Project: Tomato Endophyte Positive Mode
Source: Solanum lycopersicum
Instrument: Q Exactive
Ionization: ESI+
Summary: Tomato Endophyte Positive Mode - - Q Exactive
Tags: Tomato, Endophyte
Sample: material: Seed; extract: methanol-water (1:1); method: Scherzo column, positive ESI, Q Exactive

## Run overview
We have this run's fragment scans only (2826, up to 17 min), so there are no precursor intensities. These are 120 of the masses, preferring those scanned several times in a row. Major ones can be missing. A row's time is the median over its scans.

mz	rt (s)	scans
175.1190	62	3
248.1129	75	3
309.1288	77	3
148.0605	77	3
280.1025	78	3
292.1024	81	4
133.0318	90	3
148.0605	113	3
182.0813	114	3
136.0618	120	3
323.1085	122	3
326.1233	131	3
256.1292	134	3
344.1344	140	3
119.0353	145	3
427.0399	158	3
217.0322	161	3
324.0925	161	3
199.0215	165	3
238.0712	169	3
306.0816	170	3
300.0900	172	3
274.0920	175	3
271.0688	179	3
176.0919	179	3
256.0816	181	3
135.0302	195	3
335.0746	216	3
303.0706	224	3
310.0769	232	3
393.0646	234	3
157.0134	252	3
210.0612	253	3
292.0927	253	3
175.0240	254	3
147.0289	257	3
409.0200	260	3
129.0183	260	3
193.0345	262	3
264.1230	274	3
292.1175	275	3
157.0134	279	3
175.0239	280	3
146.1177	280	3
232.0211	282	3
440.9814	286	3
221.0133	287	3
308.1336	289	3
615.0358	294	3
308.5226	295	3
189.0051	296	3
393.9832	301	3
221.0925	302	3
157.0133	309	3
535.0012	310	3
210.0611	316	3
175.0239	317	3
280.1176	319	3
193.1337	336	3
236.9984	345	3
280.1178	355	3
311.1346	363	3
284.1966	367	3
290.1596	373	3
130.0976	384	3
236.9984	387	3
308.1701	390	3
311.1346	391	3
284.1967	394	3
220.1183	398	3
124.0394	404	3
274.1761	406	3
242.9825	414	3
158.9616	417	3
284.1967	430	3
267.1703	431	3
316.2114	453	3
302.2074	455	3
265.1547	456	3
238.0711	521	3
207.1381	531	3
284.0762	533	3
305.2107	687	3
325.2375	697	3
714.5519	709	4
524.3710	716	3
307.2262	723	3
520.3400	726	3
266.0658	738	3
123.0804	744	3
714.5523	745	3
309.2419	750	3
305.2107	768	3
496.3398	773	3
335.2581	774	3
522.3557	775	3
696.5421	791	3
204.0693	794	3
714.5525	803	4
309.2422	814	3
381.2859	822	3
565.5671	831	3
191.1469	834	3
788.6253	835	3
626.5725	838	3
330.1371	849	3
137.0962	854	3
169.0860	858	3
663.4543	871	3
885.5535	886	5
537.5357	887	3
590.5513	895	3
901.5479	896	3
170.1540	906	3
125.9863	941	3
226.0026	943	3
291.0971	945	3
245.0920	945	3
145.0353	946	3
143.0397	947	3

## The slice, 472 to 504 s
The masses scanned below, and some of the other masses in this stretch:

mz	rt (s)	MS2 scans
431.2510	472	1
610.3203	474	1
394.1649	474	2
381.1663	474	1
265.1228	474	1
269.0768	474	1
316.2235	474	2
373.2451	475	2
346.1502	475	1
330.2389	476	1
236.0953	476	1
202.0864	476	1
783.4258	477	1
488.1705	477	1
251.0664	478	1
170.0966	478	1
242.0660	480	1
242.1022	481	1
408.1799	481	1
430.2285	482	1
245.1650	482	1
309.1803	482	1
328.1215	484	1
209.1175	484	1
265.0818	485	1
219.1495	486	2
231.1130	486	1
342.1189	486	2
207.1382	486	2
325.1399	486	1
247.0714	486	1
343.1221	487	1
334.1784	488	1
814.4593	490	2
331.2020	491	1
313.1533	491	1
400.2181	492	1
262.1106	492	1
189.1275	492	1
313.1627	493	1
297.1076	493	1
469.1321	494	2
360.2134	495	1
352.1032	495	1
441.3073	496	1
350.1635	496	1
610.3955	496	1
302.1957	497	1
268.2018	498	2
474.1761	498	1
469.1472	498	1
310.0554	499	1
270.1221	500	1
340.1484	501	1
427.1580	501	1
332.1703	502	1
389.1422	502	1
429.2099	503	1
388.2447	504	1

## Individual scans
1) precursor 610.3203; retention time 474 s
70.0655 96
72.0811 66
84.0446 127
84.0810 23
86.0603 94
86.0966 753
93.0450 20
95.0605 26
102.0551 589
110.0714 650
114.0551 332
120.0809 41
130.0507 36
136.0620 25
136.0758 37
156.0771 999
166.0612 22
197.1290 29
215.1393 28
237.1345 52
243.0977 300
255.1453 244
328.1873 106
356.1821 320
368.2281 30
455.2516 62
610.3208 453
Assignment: Ion C27H44N7O9+, likely [M+H]+ of C27H43N7O9; structure open. Estimated probability 0.99. Likely class: Carboxylic acids and derivatives.
Annotated peaks:
610.3208: C27H44N7O9+ (precursor)
455.2516: C21H35N4O7+
255.1453: C11H19N4O3+
243.0977: C10H15N2O5+
156.0771: C6H10N3O2+
120.0809: C8H10N+
114.0551: C5H8NO2+
110.0714: C5H8N3+
102.0551: C4H8NO2+
86.0966: C5H12N+
86.0603: C4H8NO+
84.0446: C4H6NO+
72.0811: C4H10N+
70.0655: C4H8N+

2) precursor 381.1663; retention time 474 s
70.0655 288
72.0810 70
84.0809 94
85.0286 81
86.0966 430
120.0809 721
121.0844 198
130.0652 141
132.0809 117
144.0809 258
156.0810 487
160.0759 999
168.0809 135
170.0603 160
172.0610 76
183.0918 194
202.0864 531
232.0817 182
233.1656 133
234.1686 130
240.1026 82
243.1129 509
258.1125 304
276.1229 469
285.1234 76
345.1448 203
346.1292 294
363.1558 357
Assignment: Ion C18H25N2O7+, likely [M+H]+ of C18H24N2O7; structure open. Estimated probability 0.99.
Structure candidates for C18H24N2O7 [M+H]+, most likely first:
0.10 COC(=O)C(N)Cc1cn(C2OC(CO)C(O)C(O)C2O)c2ccccc12 (in silico)
0.05 CNC(Cc1c(C2OC(CO)C(O)C(O)C2O)[nH]c2ccccc12)C(=O)O
0.04 COC(=O)C(N)Cc1c(C2OC(CO)C(O)C(O)C2O)[nH]c2ccccc12 (in silico)
0.81 something else
Annotated peaks:
363.1558: C18H23N2O6+
346.1292: C18H20NO6+
345.1448: C18H21N2O5+
285.1234: C16H17N2O3+
276.1229: C15H18NO4+
258.1125: C15H16NO3+
243.1129: C14H15N2O2+
240.1026: C15H14NO2+
233.1656: C14H21N2O+
232.0817: C9H14NO6+
202.0864: C12H12NO2+
183.0918: C12H11N2+
172.0610: C7H10NO4+
170.0603: C11H8NO+
168.0809: C12H10N+
160.0759: C10H10NO+
156.0810: C11H10N+
144.0809: C10H10N+
132.0809: C9H10N+
130.0652: C9H8N+
120.0809: C8H10N+
86.0966: C5H12N+
85.0286: C4H5O2+
84.0809: C5H10N+
72.0810: C4H10N+
70.0655: C4H8N+

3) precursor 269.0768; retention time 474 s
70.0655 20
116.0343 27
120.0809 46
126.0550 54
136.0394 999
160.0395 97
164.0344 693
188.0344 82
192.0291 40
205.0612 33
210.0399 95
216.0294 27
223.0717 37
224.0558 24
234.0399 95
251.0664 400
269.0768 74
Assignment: Ion C11H13N2O6+, likely [M+H]+ of C11H12N2O6; structure open. Estimated probability 1.00.
Structure candidates for C11H12N2O6 [M+H]+, most likely first:
0.07 3-[(2-amino-3-carboxypropanoyl)amino]-4-hydroxybenzoic acid, NC(CC(=O)O)C(=O)Nc1cc(C(=O)O)ccc1O
0.07 NC(=O)CC(Nc1cc(C(=O)O)ccc1O)C(=O)O (in silico)
0.05 NC(=O)CC(Nc1c(O)cccc1C(=O)O)C(=O)O (in silico)
0.81 something else
Annotated peaks:
269.0768: C11H13N2O6+ (precursor)
251.0664: C11H11N2O5+
234.0399: C11H8NO5+
210.0399: C9H8NO5+
188.0344: C10H6NO3+
164.0344: C8H6NO3+
160.0395: C9H6NO2+
136.0394: C7H6NO2+
126.0550: C6H8NO2+
120.0809: C8H10N+

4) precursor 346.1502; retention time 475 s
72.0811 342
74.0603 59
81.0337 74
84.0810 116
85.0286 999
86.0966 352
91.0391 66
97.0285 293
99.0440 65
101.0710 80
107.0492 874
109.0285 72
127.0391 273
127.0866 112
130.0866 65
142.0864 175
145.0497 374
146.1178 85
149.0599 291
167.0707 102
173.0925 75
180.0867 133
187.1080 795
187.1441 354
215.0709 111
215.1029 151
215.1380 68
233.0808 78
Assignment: The ion is C15H24NO8+. Estimated probability 0.96. Likely class: Organooxygen compounds.
Annotated peaks:
233.0808: C13H13O4+
215.0709: C13H11O3+
180.0867: C6H14NO5+
167.0707: C9H11O3+
149.0599: C9H9O2+
145.0497: C6H9O4+
127.0391: C6H7O3+
109.0285: C6H5O2+
107.0492: C7H7O+
99.0440: C5H7O2+
97.0285: C5H5O2+
91.0391: C3H7O3+
85.0286: C4H5O2+
81.0337: C5H5O+

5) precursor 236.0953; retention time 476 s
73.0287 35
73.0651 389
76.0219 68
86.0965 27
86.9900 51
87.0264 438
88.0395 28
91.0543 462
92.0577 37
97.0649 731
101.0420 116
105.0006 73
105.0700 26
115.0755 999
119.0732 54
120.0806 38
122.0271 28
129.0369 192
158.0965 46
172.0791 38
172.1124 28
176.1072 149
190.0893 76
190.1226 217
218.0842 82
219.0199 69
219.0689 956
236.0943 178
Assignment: The ion is C9H18NO4S+. Estimated probability 1.00. Likely class: Carboxylic acids and derivatives.
Annotated peaks:
236.0943: C9H18NO4S+ (precursor)
219.0689: C9H15O4S+
218.0842: C9H16NO3S+
190.0893: C8H16NO2S+
129.0369: C6H9OS+
115.0755: C6H11O2+
105.0006: C3H5O2S+
101.0420: C5H9S+
97.0649: C6H9O+
91.0543: C7H7+
87.0264: C4H7S+
86.9900: C3H3OS+
76.0219: C2H6NS+
73.0651: C4H9O+

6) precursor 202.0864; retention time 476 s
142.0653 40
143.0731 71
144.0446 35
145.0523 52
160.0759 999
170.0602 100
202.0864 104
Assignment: The ion is C12H12NO2+. Estimated probability 1.00. Likely class: Indoles and derivatives.
Annotated peaks:
202.0864: C12H12NO2+ (precursor)
170.0602: C11H8NO+
160.0759: C10H10NO+
142.0653: C10H8N+

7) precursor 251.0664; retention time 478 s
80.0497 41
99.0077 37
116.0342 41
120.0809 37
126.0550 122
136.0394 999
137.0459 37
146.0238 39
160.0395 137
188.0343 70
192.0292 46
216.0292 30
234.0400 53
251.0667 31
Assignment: Appears at about the same time as scan 3, and the two masses fit one molecule, C11H12N2O6, as [M+H]+ there and [M+H-H2O]+ here. The ion is then C11H11N2O5+.
Annotated peaks:
251.0667: C11H11N2O5+ (precursor)
234.0400: C11H8NO5+
192.0292: C9H6NO4+
188.0343: C10H6NO3+
160.0395: C9H6NO2+
136.0394: C7H6NO2+
126.0550: C6H8NO2+
116.0342: C4H6NO3+
80.0497: C5H6N+

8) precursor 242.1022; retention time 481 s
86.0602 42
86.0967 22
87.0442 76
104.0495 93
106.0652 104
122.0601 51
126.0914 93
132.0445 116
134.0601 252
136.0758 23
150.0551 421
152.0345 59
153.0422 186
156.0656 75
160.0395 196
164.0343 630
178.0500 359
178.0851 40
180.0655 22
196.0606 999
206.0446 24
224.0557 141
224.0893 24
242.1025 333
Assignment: Ion C11H16NO5+, likely [M+H]+ of C11H15NO5; structure open. Estimated probability 0.91.
Annotated peaks:
242.1025: C11H16NO5+ (precursor)
196.0606: C9H10NO4+
178.0500: C9H8NO3+
164.0343: C8H6NO3+
160.0395: C9H6NO2+
156.0656: C7H10NO3+
153.0422: C7H7NO3+•
152.0345: C7H6NO3+
150.0551: C8H8NO2+
134.0601: C8H8NO+
132.0445: C8H6NO+
126.0914: C7H12NO+
122.0601: C7H8NO+
106.0652: C7H8N+
104.0495: C7H6N+
87.0442: C4H7O2+
86.0602: C4H8NO+

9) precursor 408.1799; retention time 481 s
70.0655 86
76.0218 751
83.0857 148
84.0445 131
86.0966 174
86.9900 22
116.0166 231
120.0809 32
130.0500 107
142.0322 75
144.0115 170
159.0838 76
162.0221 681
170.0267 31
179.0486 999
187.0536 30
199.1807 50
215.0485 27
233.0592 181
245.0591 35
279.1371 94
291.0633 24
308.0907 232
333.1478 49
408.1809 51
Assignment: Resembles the [M+H]+ spectrum of a known compound (CCCCCCCCCC(=O)NC(CCC(=O)NC(CS)C(=O)NCC(=O)O)C(=O)O, m/z 462.2268); the precursor differs by -C4H6. (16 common, 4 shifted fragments) Likely C16H29N3O7S, observed as [M+H]+. Treat the relationship as a lead only.
Annotated peaks:
408.1809: C16H30N3O7S+ (precursor)
333.1478: C14H25N2O5S+
308.0907: C10H18N3O6S+
279.1371: C11H23N2O4S+
245.0591: C9H13N2O4S+
233.0592: C8H13N2O4S+
170.0267: C7H8NO2S+
162.0221: C5H8NO3S+
159.0838: C8H15OS+
144.0115: C5H6NO2S+
142.0322: C6H8NOS+
130.0500: C5H8NO3+
116.0166: C4H6NOS+
86.9900: C3H3OS+
84.0445: C4H6NO+
83.0857: C6H11+
76.0218: C2H6NS+

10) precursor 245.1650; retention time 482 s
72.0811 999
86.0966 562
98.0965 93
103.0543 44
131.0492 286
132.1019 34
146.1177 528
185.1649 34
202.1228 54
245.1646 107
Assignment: The ion is C15H21N2O+. Estimated probability 0.97.
Structure candidates for C15H20N2O [M+H]+, most likely first:
0.31 N-(1-methylpiperidin-4-yl)-3-phenylprop-2-enamide, CN1CCC(NC(=O)C=Cc2ccccc2)CC1
0.69 something else
Annotated peaks:
245.1646: C15H21N2O+ (precursor)
202.1228: C13H16NO+
131.0492: C9H7O+
103.0543: C8H7+
98.0965: C6H12N+
86.0966: C5H12N+
72.0811: C4H10N+

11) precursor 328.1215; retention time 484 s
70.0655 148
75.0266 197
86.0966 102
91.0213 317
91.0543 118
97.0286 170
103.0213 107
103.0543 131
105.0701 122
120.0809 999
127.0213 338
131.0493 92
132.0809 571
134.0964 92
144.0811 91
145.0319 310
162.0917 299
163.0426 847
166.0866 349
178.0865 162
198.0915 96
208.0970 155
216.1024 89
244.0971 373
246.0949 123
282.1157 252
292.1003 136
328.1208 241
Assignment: Ion C15H22NO5S+, likely [M+H]+ of C15H21NO5S; structure open. Estimated probability 0.92. Likely class: Carboxylic acids and derivatives.
Annotated peaks:
328.1208: C15H22NO5S+ (precursor)
292.1003: C15H18NO3S+
282.1157: C14H20NO3S+
246.0949: C14H16NOS+
244.0971: C14H14NO3+
216.1024: C13H14NO2+
208.0970: C11H14NO3+
198.0915: C13H12NO+
178.0865: C10H12NO2+
166.0866: C9H12NO2+
163.0426: C6H11O3S+
162.0917: C10H12NO+
145.0319: C6H9O2S+
144.0811: C10H10N+
134.0964: C9H12N+
132.0809: C9H10N+
131.0493: C9H7O+
127.0213: C6H7OS+
120.0809: C8H10N+
105.0701: C8H9+
103.0543: C8H7+
103.0213: C4H7OS+
97.0286: C5H5O2+
91.0543: C7H7+
91.0213: C3H7OS+
86.0966: C5H12N+
75.0266: C3H7S+
70.0655: C4H8N+

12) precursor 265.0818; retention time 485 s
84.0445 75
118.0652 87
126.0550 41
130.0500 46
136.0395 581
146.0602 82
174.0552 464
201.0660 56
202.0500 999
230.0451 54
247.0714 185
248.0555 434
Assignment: The ion is C12H13N2O5+. Estimated probability 1.00. Likely class: Carboxylic acids and derivatives.
Annotated peaks:
248.0555: C12H10NO5+
247.0714: C12H11N2O4+
230.0451: C12H8NO4+
202.0500: C11H8NO3+
201.0660: C11H9N2O2+
174.0552: C10H8NO2+
146.0602: C9H8NO+
136.0395: C7H6NO2+
130.0500: C5H8NO3+
126.0550: C6H8NO2+
118.0652: C8H8N+
84.0445: C4H6NO+

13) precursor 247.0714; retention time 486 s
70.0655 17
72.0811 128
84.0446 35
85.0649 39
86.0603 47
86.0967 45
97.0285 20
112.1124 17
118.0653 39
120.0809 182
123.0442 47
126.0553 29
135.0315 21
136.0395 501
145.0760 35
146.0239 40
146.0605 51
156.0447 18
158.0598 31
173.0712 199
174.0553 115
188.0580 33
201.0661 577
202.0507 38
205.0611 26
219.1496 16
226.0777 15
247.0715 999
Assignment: The ion is C12H11N2O4+. Estimated probability 1.00.
Annotated peaks:
247.0715: C12H11N2O4+ (precursor)
205.0611: C10H9N2O3+
202.0507: C11H8NO3+
201.0661: C11H9N2O2+
174.0553: C10H8NO2+
173.0712: C10H9N2O+
158.0598: C10H8NO+
146.0605: C9H8NO+
145.0760: C9H9N2+
136.0395: C7H6NO2+
126.0553: C6H8NO2+
123.0442: C7H7O2+
118.0653: C8H8N+
84.0446: C4H6NO+

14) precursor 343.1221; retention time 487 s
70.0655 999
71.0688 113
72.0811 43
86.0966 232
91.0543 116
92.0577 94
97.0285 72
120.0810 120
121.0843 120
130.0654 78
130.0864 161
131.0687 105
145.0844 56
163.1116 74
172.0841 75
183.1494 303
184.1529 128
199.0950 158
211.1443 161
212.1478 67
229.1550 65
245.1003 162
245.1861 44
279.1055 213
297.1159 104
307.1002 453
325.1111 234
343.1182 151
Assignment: Best ion formula, uncertain: C15H20NO8+. The selected precursor is its M+1 isotope peak.

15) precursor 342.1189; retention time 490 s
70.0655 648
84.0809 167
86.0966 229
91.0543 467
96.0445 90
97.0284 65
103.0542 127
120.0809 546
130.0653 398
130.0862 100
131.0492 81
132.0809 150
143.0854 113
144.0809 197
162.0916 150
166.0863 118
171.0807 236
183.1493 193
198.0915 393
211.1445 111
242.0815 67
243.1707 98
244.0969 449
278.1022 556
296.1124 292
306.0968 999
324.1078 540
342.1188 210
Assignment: Ion C15H20NO8+, likely [M+H]+ of C15H19NO8; structure open. Estimated probability 0.95. Likely class: Carboxylic acids and derivatives.
Structure candidates for C15H19NO8 [M+H]+, most likely first:
0.13 O=C(O)C(Cc1ccccc1)NCC(=O)C(O)C(O)C(O)C(=O)O
0.11 O=C(O)C(Cc1ccccc1)NC(=O)C1OC(O)C(O)C(O)C1O (in silico)
0.76 something else
Annotated peaks:
342.1188: C15H20NO8+ (precursor)
324.1078: C15H18NO7+
306.0968: C15H16NO6+
296.1124: C14H18NO6+
278.1022: C14H16NO5+
244.0969: C14H14NO3+
242.0815: C14H12NO3+
198.0915: C13H12NO+
171.0807: C12H11O+
166.0863: C9H12NO2+
162.0916: C10H12NO+
144.0809: C10H10N+
143.0854: C11H11+
132.0809: C9H10N+
131.0492: C9H7O+
130.0862: C6H12NO2+
130.0653: C9H8N+
120.0809: C8H10N+
103.0542: C8H7+
97.0284: C5H5O2+
96.0445: C5H6NO+
91.0543: C7H7+
86.0966: C5H12N+
84.0809: C5H10N+
70.0655: C4H8N+

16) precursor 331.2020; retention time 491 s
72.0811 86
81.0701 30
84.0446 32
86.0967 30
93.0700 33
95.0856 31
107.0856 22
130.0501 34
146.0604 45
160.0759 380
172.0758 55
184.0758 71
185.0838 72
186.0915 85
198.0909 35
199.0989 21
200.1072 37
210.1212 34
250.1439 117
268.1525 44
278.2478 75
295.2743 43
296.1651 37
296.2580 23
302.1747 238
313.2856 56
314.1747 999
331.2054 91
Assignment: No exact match. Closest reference: Piperine, O=C(C=CC=Cc1ccc2c(c1)OCO2)N1CCCCC1 ([M+NH4]+ 303.1703), shifted by +28.0313 (+C2H4). 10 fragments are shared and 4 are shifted. So [M+NH4]+ of C19H23NO3. Treat the relationship as a lead only.
Annotated peaks:
331.2054: C19H27N2O3+ (precursor)
314.1747: C19H24NO3+
302.1747: C18H24NO3+
296.1651: C19H22NO2+
200.1072: C13H14NO+
198.0909: C13H12NO+
186.0915: C12H12NO+
184.0758: C12H10NO+
172.0758: C11H10NO+
160.0759: C10H10NO+
146.0604: C9H8NO+
93.0700: C7H9+
81.0701: C6H9+

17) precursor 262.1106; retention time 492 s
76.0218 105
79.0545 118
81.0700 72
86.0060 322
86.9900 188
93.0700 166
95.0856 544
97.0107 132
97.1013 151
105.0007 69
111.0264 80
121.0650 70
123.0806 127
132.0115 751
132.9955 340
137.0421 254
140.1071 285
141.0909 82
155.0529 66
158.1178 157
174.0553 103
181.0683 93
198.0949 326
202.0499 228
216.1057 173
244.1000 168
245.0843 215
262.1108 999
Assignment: Ion C11H20NO4S+, likely [M+H]+ of C11H19NO4S; structure open. Estimated probability 0.92. Likely class: Carboxylic acids and derivatives.
Structure candidates for C11H19NO4S [M+H]+, most likely first:
0.18 O=C(O)CCCCCCC1NC(C(=O)O)CS1 (in silico)
0.82 something else
Annotated peaks:
262.1108: C11H20NO4S+ (precursor)
245.0843: C11H17O4S+
244.1000: C11H18NO3S+
216.1057: C10H18NO2S+
198.0949: C10H16NOS+
181.0683: C10H13OS+
158.1178: C8H16NO2+
155.0529: C8H11OS+
141.0909: C8H13O2+
140.1071: C8H14NO+
137.0421: C8H9S+
132.9955: C4H5O3S+
132.0115: C4H6NO2S+
123.0806: C8H11O+
121.0650: C8H9O+
111.0264: C6H7S+
105.0007: C3H5O2S+
97.1013: C7H13+
97.0107: C5H5S+
95.0856: C7H11+
93.0700: C7H9+
86.9900: C3H3OS+
86.0060: C3H4NS+
81.0700: C6H9+
79.0545: C6H7+
76.0218: C2H6NS+

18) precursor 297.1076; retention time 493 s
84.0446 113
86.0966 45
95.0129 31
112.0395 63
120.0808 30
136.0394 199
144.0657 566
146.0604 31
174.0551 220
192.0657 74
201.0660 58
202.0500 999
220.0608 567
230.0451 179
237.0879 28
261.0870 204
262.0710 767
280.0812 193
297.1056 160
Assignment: Ion C13H17N2O6+, likely [M+H]+ of C13H16N2O6; structure open. Estimated probability 0.91. Likely class: Carboxylic acids and derivatives.
Structure candidates for C13H16N2O6 [M+H]+, most likely first:
0.08 COC(=O)C(CCC(N)=O)Nc1c(O)cccc1C(=O)O (in silico)
0.03 COC(=O)C(N)CCC(=O)Nc1ccc(O)c(C(=O)O)c1
0.89 something else
Annotated peaks:
297.1056: C13H17N2O6+ (precursor)
280.0812: C13H14NO6+
262.0710: C13H12NO5+
261.0870: C13H13N2O4+
230.0451: C12H8NO4+
220.0608: C11H10NO4+
202.0500: C11H8NO3+
201.0660: C11H9N2O2+
192.0657: C10H10NO3+
174.0551: C10H8NO2+
144.0657: C6H10NO3+
136.0394: C7H6NO2+
112.0395: C5H6NO2+
86.0966: C5H12N+
84.0446: C4H6NO+

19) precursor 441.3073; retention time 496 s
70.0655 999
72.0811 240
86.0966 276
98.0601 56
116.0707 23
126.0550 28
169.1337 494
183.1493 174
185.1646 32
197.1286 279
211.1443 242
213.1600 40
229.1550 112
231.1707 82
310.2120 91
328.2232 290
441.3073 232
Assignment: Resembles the [M+H]+ spectrum of diprotin A (CCC(C)C(N)C(=O)N1CCCC1C(=O)NC(C(=O)O)C(C)CC, m/z 342.2387); the precursor differs by +C5H9NO. (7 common, 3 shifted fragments) Formula C22H40N4O5, [M+H]+. Treat the relationship as a lead only.
Annotated peaks:
441.3073: C22H41N4O5+ (precursor)
328.2232: C16H30N3O4+
310.2120: C16H28N3O3+
231.1707: C11H23N2O3+
229.1550: C11H21N2O3+
211.1443: C11H19N2O2+
197.1286: C10H17N2O2+
185.1646: C10H21N2O+
183.1493: C10H19N2O+
169.1337: C9H17N2O+
126.0550: C6H8NO2+
116.0707: C5H10NO2+
98.0601: C5H8NO+
86.0966: C5H12N+
72.0811: C4H10N+
70.0655: C4H8N+

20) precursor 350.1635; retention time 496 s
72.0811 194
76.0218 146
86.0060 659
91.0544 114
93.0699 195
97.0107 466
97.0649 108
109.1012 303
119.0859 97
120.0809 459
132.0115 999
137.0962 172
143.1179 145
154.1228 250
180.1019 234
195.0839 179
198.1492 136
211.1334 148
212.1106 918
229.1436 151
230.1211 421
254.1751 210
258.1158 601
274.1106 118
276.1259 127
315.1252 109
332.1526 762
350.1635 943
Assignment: Ion C15H28NO6S+, likely [M+H]+ of C15H27NO6S; structure open. Estimated probability 0.90.
Structure candidates for C15H27NO6S [M+H]+, most likely first:
0.21 O=C(CCCCCCCC1NC(C(=O)O)CS1)OCC(O)CO (in silico)
0.79 something else
Annotated peaks:
350.1635: C15H28NO6S+ (precursor)
332.1526: C15H26NO5S+
315.1252: C15H23O5S+
276.1259: C12H22NO4S+
274.1106: C12H20NO4S+
258.1158: C12H20NO3S+
254.1751: C14H24NO3+
230.1211: C11H20NO2S+
229.1436: C12H21O4+
212.1106: C11H18NOS+
211.1334: C12H19O3+
198.1492: C11H20NO2+
180.1019: C10H14NO2+
154.1228: C9H16NO+
137.0962: C9H13O+
132.0115: C4H6NO2S+
120.0809: C8H10N+
119.0859: C9H11+
109.1012: C8H13+
97.0649: C6H9O+
97.0107: C5H5S+
93.0699: C7H9+
91.0544: C7H7+
86.0060: C3H4NS+
76.0218: C2H6NS+
72.0811: C4H10N+

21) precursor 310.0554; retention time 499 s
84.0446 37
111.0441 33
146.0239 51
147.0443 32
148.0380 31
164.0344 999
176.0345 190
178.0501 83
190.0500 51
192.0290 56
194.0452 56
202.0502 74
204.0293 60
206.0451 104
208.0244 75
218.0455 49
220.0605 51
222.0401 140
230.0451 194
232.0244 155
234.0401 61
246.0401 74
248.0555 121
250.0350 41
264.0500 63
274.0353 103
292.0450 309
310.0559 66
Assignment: The ion is C13H12NO8+. Estimated probability 0.91.
Annotated peaks:
310.0559: C13H12NO8+ (precursor)
292.0450: C13H10NO7+
274.0353: C13H8NO6+
264.0500: C12H10NO6+
250.0350: C11H8NO6+
248.0555: C12H10NO5+
246.0401: C12H8NO5+
234.0401: C11H8NO5+
232.0244: C11H6NO5+
230.0451: C12H8NO4+
222.0401: C10H8NO5+
220.0605: C11H10NO4+
218.0455: C11H8NO4+
208.0244: C9H6NO5+
206.0451: C10H8NO4+
204.0293: C10H6NO4+
202.0502: C11H8NO3+
194.0452: C9H8NO4+
192.0290: C9H6NO4+
190.0500: C10H8NO3+
178.0501: C9H8NO3+
176.0345: C9H6NO3+
164.0344: C8H6NO3+

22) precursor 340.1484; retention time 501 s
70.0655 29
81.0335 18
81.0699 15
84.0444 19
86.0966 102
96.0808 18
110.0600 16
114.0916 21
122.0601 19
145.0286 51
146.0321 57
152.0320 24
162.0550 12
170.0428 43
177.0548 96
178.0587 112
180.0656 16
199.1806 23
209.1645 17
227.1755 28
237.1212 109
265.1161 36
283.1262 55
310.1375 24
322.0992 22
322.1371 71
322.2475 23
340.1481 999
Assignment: Ion C13H23N3NaO6+, likely [M+Na]+ of C13H23N3O6; structure open. Estimated probability 1.00.
Annotated peaks:
340.1481: C13H23N3NaO6+ (precursor)
322.1371: C13H21N3NaO5+
310.1375: C12H21N3NaO5+
283.1262: C11H20N2NaO5+
265.1161: C11H18N2NaO4+
237.1212: C10H18N2NaO3+
227.1755: C12H23N2O2+
209.1645: C12H21N2O+
199.1806: C11H23N2O+
178.0587: C6H9N3NaO2+
177.0548: C10H9O3+
170.0428: C5H9NNaO4+
162.0550: C9H8NO2+
152.0320: C5H7NNaO3+
146.0321: C5H5N3NaO+
145.0286: C9H5O2+
122.0601: C7H8NO+
114.0916: C6H12NO+
110.0600: C6H8NO+
96.0808: C6H10N+
86.0966: C5H12N+
84.0444: C4H6NO+
81.0699: C6H9+
81.0335: C5H5O+
70.0655: C4H8N+

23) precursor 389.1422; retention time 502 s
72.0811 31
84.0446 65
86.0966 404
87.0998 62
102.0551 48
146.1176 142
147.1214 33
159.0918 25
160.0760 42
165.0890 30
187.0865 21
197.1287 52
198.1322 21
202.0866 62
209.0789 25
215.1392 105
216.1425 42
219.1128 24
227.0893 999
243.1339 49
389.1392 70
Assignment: Losses from the precursor: C6H10O5 to 227.0893. By mass alone: 146.1176 C7H16NO2+, 86.0966 C5H12N+, 84.0446 C4H6NO+. Commonly read as 86.0966 (leucine or isoleucine immonium), though other structures fit.

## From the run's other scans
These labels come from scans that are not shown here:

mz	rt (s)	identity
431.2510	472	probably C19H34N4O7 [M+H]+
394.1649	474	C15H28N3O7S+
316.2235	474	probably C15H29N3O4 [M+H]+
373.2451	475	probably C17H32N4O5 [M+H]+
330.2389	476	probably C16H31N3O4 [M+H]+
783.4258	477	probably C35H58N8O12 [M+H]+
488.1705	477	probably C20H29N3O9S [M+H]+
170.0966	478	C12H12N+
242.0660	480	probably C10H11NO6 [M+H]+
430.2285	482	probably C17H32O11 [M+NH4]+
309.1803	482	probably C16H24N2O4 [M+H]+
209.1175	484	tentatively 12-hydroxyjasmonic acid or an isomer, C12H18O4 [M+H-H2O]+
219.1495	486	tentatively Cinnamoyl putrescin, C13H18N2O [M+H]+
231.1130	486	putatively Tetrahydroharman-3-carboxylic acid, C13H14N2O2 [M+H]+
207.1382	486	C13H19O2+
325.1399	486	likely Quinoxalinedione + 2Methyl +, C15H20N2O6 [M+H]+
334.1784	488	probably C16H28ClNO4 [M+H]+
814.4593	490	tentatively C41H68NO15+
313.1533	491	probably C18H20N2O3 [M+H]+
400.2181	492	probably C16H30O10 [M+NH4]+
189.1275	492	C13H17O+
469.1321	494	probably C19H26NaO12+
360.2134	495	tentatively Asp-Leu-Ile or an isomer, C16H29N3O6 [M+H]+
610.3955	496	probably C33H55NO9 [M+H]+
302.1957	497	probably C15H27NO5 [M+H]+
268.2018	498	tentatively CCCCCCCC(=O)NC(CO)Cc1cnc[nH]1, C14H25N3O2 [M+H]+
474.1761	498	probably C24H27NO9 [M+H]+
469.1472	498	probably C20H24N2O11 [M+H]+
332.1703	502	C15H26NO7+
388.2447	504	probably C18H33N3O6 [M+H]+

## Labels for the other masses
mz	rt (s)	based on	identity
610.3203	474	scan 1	probably C27H43N7O9 [M+H]+
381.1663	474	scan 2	probably C18H24N2O7 [M+H]+
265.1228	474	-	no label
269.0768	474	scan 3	probably C11H12N2O6 [M+H]+
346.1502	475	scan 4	C15H24NO8+
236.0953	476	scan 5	C9H18NO4S+
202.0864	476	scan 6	C12H12NO2+
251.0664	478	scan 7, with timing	probably [M+H-H2O]+ of the molecule that gives 269.0768 (C11H12N2O6)
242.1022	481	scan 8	probably C11H15NO5 [M+H]+
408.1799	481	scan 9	probably C16H29N3O7S [M+H]+
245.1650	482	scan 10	C15H21N2O+
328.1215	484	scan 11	probably C15H21NO5S [M+H]+
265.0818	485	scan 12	C12H13N2O5+
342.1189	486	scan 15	probably C15H19NO8 [M+H]+
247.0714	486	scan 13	C12H11N2O4+
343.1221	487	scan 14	perhaps an isotope peak of C15H20NO8+
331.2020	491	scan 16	probably C19H23NO3 [M+NH4]+
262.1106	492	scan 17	probably C11H19NO4S [M+H]+
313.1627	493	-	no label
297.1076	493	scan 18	probably C13H16N2O6 [M+H]+
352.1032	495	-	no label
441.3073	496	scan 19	probably C22H40N4O5 [M+H]+
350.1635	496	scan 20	probably C15H27NO6S [M+H]+
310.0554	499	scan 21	C13H12NO8+
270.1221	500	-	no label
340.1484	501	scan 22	probably C13H23N3O6 [M+Na]+
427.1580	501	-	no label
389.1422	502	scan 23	no label
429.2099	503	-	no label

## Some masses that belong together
- At 474 s, 2 masses probably come from one molecule, C11H12N2O6: 269.0768 [M+H]+ and 251.0664 [M+H-H2O]+.